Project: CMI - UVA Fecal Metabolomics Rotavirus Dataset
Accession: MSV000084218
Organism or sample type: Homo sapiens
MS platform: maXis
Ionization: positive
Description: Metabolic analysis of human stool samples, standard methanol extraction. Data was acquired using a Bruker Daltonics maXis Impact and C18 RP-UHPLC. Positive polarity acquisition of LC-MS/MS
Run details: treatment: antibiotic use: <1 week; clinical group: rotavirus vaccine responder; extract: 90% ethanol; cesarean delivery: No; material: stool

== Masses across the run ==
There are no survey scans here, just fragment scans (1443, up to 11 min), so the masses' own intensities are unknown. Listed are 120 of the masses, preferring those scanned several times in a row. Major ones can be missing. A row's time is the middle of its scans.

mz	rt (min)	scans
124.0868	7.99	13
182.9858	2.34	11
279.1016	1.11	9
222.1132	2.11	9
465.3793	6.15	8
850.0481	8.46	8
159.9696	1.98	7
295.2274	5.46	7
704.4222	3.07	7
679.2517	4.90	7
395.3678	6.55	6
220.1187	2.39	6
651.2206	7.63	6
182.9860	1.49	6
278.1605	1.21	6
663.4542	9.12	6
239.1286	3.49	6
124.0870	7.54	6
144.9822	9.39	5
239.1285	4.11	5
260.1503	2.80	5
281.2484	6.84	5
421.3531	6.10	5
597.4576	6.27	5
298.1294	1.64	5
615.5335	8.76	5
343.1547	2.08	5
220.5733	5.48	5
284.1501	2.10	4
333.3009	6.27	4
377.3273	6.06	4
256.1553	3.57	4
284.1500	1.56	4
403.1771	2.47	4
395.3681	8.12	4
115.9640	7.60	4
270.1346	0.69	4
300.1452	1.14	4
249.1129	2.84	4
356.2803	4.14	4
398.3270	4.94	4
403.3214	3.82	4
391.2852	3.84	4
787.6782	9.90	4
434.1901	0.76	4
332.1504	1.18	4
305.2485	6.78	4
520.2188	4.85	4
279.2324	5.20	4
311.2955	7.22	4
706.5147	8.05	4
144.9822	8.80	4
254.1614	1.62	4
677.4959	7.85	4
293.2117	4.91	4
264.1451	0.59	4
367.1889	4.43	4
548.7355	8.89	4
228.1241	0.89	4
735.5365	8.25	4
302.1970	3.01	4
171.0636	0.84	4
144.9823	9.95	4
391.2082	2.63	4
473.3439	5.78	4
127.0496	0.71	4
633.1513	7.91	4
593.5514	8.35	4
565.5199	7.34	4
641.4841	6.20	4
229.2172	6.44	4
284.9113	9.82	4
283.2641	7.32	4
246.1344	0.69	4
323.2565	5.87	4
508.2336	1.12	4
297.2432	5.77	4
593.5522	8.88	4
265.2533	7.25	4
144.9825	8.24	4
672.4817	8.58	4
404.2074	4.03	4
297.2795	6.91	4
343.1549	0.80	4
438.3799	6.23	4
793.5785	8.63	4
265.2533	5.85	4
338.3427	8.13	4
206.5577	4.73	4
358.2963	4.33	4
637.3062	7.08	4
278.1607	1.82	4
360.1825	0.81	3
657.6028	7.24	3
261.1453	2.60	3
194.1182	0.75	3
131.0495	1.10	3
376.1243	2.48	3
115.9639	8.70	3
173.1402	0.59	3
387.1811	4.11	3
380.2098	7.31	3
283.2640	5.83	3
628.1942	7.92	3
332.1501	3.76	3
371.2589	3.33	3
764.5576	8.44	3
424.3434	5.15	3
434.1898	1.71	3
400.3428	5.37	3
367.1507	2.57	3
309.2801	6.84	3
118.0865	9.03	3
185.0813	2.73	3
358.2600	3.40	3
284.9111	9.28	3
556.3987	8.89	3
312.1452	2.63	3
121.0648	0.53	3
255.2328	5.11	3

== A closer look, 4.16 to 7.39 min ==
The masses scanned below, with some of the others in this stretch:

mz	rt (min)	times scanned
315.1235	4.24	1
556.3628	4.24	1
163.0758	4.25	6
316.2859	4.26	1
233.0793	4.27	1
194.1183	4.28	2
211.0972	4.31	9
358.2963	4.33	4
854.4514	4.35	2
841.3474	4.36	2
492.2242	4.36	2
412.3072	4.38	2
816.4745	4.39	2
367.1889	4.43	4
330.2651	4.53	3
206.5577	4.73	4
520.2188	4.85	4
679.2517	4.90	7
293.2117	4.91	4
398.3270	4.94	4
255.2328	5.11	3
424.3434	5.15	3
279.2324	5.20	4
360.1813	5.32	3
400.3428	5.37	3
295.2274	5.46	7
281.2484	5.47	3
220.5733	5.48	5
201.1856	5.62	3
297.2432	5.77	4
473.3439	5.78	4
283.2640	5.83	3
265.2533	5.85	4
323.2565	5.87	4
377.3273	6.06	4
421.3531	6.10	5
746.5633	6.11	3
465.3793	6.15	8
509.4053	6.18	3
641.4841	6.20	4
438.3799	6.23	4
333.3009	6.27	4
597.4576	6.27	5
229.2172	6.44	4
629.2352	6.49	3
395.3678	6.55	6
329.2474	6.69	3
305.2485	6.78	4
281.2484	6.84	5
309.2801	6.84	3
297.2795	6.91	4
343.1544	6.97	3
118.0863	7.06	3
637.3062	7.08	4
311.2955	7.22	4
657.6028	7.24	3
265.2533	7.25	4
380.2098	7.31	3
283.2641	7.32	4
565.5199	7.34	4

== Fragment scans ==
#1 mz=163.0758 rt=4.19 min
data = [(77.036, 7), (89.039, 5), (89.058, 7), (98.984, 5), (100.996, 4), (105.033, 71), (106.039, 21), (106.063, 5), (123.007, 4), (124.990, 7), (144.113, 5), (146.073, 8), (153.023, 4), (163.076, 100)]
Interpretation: The ion is C10H11O2+. May be an in-source fragment. (p = 0.95).
Peaks:
- 89.039 C7H5+
- 105.033 C7H5O+
- 146.073 C10H10O+•
- 163.076 C10H11O2+ (precursor)

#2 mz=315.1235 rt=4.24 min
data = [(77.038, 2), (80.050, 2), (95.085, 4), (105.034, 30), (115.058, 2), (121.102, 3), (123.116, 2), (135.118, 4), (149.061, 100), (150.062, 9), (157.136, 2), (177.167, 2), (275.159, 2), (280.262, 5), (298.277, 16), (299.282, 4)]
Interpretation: The ion is C18H19O5+. A better scan would help confirm this.

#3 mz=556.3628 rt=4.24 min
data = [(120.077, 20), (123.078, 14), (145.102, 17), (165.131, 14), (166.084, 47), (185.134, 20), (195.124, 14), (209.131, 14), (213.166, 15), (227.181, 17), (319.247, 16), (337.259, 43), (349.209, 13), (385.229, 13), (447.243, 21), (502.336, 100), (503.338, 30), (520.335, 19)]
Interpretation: Tentative composition C33H50NO6+.

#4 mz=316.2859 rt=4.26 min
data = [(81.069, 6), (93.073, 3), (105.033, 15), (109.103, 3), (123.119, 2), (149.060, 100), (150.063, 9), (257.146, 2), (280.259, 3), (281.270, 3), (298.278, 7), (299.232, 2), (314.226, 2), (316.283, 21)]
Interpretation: The ion is C18H38NO3+. A better scan would help confirm this.

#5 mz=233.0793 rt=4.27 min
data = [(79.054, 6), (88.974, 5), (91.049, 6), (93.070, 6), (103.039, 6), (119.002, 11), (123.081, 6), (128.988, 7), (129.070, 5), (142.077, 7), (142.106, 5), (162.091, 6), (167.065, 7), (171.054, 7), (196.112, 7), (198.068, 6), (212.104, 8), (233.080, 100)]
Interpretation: Tentative composition C11H14NaO4+. A better scan would help confirm this.

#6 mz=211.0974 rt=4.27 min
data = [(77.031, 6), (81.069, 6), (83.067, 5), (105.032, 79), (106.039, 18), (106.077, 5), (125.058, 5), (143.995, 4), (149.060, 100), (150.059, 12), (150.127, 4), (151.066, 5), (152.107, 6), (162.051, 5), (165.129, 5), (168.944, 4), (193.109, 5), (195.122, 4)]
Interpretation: The ion is C11H15O4+. A better scan would help confirm this.

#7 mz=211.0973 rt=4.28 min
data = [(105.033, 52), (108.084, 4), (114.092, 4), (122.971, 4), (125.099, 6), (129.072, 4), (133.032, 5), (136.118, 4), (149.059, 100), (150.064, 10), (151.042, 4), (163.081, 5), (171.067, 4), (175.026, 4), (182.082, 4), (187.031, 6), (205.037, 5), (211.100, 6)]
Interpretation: [M+H]+ of C11H14O4, probably 2-(2-Hydroxyethoxy)ethyl benzoate, O=C(OCCOCCO)c1ccccc1. A better scan would help confirm this. (p = 0.77).
Peaks:
- 105.033 C7H5O+ benzoyl
- 149.059 C9H9O2+ (*CCOC(=O)c1ccccc1)
Ranked candidates for C11H14O4 [M+H]+:
- 2-(2-Hydroxyethoxy)ethyl benzoate, O=C(OCCOCCO)c1ccccc1 (77%)
- other (23%)

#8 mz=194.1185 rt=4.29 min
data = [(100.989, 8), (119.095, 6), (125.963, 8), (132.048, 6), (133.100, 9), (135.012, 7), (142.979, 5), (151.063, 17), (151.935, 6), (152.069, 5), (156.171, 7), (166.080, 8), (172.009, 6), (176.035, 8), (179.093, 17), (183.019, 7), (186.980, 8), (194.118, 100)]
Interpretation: The ion is C11H16NO2+. A better scan would help confirm this.

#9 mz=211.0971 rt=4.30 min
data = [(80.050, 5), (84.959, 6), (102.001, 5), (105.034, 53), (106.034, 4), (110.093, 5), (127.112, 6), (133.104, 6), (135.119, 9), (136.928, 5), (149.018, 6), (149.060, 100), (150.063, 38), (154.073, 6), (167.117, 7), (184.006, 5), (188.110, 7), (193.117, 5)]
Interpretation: [M+H]+ of C11H14O4, probably 2-(2-Hydroxyethoxy)ethyl benzoate, O=C(OCCOCCO)c1ccccc1. A better scan would help confirm this. (p = 0.77).
Peaks:
- 105.034 C7H5O+ benzoyl
- 127.112 C8H15O+
- 149.060 C9H9O2+ (*CCOC(=O)c1ccccc1)
Ranked candidates for C11H14O4 [M+H]+:
- 2-(2-Hydroxyethoxy)ethyl benzoate, O=C(OCCOCCO)c1ccccc1 (77%)
- other (23%)

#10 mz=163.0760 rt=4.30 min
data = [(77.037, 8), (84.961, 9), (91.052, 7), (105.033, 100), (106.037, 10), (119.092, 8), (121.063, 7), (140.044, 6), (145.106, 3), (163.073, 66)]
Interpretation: Ranked ion formulas (unconfirmed): C10H11O2+ 0.58.

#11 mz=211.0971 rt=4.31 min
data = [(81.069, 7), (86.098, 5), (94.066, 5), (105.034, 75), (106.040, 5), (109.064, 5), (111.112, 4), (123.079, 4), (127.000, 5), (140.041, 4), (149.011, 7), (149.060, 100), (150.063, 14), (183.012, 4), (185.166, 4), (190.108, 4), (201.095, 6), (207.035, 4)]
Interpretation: [M+H]+ of C11H14O4, probably 2-(2-Hydroxyethoxy)ethyl benzoate, O=C(OCCOCCO)c1ccccc1. A better scan would help confirm this. (p = 0.77).
Peaks:
- 81.069 C6H9+
- 105.034 C7H5O+ benzoyl
- 149.060 C9H9O2+ (*CCOC(=O)c1ccccc1)
Ranked candidates for C11H14O4 [M+H]+:
- 2-(2-Hydroxyethoxy)ethyl benzoate, O=C(OCCOCCO)c1ccccc1 (77%)
- other (23%)

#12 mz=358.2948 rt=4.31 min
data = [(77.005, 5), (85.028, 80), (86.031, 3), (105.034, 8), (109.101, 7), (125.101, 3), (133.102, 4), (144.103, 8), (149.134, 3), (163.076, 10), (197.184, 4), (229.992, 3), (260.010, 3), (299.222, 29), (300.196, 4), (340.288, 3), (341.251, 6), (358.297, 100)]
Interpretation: Lipid: CAR 13:0 (C20H39NO4, [M+H]+).
Peaks:
- 85.028 C4H5O2+
- 105.034 C7H5O+
- 109.101 C8H13+
- 133.102 C10H13+
- 163.076 C10H11O2+
- 299.222 C17H31O4+
- 358.297 C20H40NO4+ (precursor)

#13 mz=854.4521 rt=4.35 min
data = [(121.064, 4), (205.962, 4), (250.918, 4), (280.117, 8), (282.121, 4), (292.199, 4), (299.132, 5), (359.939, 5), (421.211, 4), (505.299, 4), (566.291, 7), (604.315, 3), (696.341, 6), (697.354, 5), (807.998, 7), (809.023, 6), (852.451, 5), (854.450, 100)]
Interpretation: The ion is C41H69NNaO16+. Another ion of the same compound would help confirm this.

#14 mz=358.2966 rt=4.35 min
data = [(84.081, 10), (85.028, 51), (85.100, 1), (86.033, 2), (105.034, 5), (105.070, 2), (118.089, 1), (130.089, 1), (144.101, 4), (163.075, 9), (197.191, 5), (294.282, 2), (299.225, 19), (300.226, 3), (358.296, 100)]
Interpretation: The ion is C20H40NO4+. A better scan would help confirm this. (p = 0.92).
Peaks:
- 84.081 C5H10N+
- 85.028 C4H5O2+
- 105.034 C7H5O+
- 144.101 C7H14NO2+
- 163.075 C10H11O2+
- 358.296 C20H40NO4+ (precursor)

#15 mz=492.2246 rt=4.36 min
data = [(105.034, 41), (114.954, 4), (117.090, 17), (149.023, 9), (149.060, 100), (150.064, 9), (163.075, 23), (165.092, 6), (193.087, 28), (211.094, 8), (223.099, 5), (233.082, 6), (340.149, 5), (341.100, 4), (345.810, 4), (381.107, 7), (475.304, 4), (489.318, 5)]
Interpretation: C25H34NO9+; most likely C25H30O9 as [M+NH4]+. No structure assigned. (p = 0.88).
Peaks:
- 105.034 C7H5O+
- 117.090 C6H13O2+
- 149.023 C8H5O3+
- 149.060 C9H9O2+
- 163.075 C10H11O2+
- 193.087 C11H13O3+

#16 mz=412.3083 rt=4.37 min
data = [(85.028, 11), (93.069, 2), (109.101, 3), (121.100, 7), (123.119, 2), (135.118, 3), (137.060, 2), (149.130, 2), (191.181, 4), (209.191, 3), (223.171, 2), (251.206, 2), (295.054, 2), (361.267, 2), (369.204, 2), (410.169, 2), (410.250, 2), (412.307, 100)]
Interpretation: The ion is C23H42NO5+. A better scan would help confirm this.

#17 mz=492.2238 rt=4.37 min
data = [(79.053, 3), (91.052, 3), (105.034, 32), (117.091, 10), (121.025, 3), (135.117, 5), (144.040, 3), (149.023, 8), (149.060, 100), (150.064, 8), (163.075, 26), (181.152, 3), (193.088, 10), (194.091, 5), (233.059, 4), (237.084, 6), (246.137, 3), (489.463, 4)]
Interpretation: Tentative composition C25H34NO9+. Another ion of the same compound would help confirm this. (p = 0.68).
Peaks:
- 105.034 C7H5O+
- 117.091 C6H13O2+
- 135.117 C10H15+
- 149.023 C8H5O3+
- 149.060 C9H9O2+
- 163.075 C10H11O2+
- 193.088 C14H11N+•

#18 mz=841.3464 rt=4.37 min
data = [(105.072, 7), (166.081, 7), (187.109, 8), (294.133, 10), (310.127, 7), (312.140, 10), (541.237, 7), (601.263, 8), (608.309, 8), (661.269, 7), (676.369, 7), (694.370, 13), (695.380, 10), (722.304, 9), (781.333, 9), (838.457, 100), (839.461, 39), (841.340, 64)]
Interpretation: Not annotated.

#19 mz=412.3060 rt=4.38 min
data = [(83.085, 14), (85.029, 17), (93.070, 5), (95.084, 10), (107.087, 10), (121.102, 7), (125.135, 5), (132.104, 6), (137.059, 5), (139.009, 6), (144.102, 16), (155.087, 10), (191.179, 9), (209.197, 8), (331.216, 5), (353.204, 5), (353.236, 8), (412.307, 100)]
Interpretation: acylcarnitine; CAR 16:2;O; C23H41NO5; [M+H]+. The places of the oxygens and of any double bond are not determined.
Peaks:
- 83.085 C6H11+
- 85.029 C4H5O2+
- 93.070 C7H9+
- 107.087 C8H11+
- 137.059 C8H9O2+
- 144.102 C7H14NO2+
- 412.307 C23H42NO5+ (precursor)

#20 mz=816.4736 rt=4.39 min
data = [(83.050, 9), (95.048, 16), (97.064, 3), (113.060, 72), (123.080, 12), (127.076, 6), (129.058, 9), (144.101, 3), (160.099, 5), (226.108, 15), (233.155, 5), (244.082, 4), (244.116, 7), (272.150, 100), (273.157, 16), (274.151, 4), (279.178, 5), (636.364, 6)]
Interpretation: Small ions: 127.076 C7H11O2+, 113.060 C6H9O2+, 83.050 C5H7O+.

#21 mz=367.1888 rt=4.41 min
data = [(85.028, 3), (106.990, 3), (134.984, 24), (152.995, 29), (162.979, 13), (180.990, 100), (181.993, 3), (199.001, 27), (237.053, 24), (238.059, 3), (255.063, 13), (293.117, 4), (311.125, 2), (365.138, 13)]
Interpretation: C16H32O7P+; most likely C16H31O7P as [M+H]+. No structure assigned. (p = 0.73).
Peaks:
- 134.984 C3H4O4P+
- 152.995 C3H6O5P+
- 162.979 C4H4O5P+
- 180.990 C4H6O6P+
- 199.001 C4H8O7P+
- 237.053 C8H14O6P+
- 255.063 C8H16O7P+

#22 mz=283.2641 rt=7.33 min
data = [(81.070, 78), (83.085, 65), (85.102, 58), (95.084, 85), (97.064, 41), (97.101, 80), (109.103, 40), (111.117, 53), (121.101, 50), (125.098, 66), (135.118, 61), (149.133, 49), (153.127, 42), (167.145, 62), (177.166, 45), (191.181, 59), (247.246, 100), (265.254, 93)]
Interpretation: The ion is C18H35O2+. A better scan would help confirm this.

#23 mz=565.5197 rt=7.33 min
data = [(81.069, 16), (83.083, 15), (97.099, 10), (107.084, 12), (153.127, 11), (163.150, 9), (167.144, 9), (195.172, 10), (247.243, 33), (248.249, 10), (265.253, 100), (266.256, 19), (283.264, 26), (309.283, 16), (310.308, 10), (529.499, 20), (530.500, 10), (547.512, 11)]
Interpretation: The ion is C36H69O4+. (p = 0.98). Class: Fatty Acyls. A better scan would help confirm this.
Peaks:
- 153.127 C10H17O+
- 167.144 C11H19O+
- 247.243 C18H31+
- 265.253 C18H33O+
- 283.264 C18H35O2+
- 529.499 C36H65O2+

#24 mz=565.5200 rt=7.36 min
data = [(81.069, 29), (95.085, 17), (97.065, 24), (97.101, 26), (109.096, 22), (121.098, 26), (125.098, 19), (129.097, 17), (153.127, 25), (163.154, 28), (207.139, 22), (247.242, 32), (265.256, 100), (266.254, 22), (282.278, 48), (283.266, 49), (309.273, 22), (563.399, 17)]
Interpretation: The ion is C36H69O4+. Some main peaks are unassigned, so the spectrum may be mixed.

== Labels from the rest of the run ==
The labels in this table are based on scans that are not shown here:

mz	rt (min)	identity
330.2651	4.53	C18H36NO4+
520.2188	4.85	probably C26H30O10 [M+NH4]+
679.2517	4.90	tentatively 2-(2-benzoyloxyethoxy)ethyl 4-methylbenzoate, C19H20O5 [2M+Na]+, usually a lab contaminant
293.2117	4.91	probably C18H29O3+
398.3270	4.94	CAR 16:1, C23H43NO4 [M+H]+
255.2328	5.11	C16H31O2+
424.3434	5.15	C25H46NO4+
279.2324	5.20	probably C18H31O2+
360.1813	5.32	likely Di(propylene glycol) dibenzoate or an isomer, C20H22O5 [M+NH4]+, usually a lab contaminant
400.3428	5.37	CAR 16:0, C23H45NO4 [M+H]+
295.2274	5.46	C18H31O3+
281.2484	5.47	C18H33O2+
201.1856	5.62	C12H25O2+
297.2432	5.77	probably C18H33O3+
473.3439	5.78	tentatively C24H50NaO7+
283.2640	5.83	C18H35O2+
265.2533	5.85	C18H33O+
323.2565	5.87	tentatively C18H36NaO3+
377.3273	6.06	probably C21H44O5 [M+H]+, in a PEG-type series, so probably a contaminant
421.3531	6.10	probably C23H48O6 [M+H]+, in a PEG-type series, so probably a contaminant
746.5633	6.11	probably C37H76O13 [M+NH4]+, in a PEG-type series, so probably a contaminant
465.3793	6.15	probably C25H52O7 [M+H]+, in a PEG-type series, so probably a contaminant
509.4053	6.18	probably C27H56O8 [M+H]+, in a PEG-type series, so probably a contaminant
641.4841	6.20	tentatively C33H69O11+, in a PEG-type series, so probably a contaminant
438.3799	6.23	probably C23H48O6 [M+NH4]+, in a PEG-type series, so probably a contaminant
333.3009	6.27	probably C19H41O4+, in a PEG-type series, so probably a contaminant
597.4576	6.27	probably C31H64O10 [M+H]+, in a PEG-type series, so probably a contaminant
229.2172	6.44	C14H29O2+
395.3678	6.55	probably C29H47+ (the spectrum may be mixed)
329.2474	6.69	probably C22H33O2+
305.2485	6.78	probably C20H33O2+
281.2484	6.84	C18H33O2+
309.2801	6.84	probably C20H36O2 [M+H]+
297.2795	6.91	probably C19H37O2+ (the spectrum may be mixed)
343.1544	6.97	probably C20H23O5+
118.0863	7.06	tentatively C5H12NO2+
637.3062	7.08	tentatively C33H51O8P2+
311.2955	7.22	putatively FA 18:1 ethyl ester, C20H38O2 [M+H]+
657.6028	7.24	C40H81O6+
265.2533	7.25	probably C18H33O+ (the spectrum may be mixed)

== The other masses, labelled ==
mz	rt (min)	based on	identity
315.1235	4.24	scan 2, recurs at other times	probably C18H19O5+ (perhaps background, or a peak's tail)
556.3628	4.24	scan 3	tentatively C33H50NO6+
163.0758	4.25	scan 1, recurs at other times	C10H11O2+ (perhaps background, or a peak's tail)
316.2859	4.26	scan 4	probably C18H38NO3+
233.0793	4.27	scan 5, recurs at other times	tentatively C11H14NaO4+ (perhaps background, or a peak's tail)
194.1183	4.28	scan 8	probably C11H16NO2+
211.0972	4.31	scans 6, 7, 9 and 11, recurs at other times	likely 2-(2-Hydroxyethoxy)ethyl benzoate, C11H14O4 [M+H]+, usually a lab contaminant (perhaps background, or a peak's tail)
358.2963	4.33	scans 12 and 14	CAR 13:0, C20H39NO4 [M+H]+
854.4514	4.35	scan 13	probably C41H69NNaO16+
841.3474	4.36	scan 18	no label
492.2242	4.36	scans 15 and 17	probably C25H30O9 [M+NH4]+
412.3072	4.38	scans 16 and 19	CAR 16:2;O, C23H41NO5 [M+H]+
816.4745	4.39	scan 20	no label
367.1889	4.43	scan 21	probably C16H31O7P [M+H]+
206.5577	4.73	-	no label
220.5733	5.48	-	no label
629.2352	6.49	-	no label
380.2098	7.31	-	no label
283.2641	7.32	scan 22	probably C18H35O2+
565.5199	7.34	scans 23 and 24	probably C36H69O4+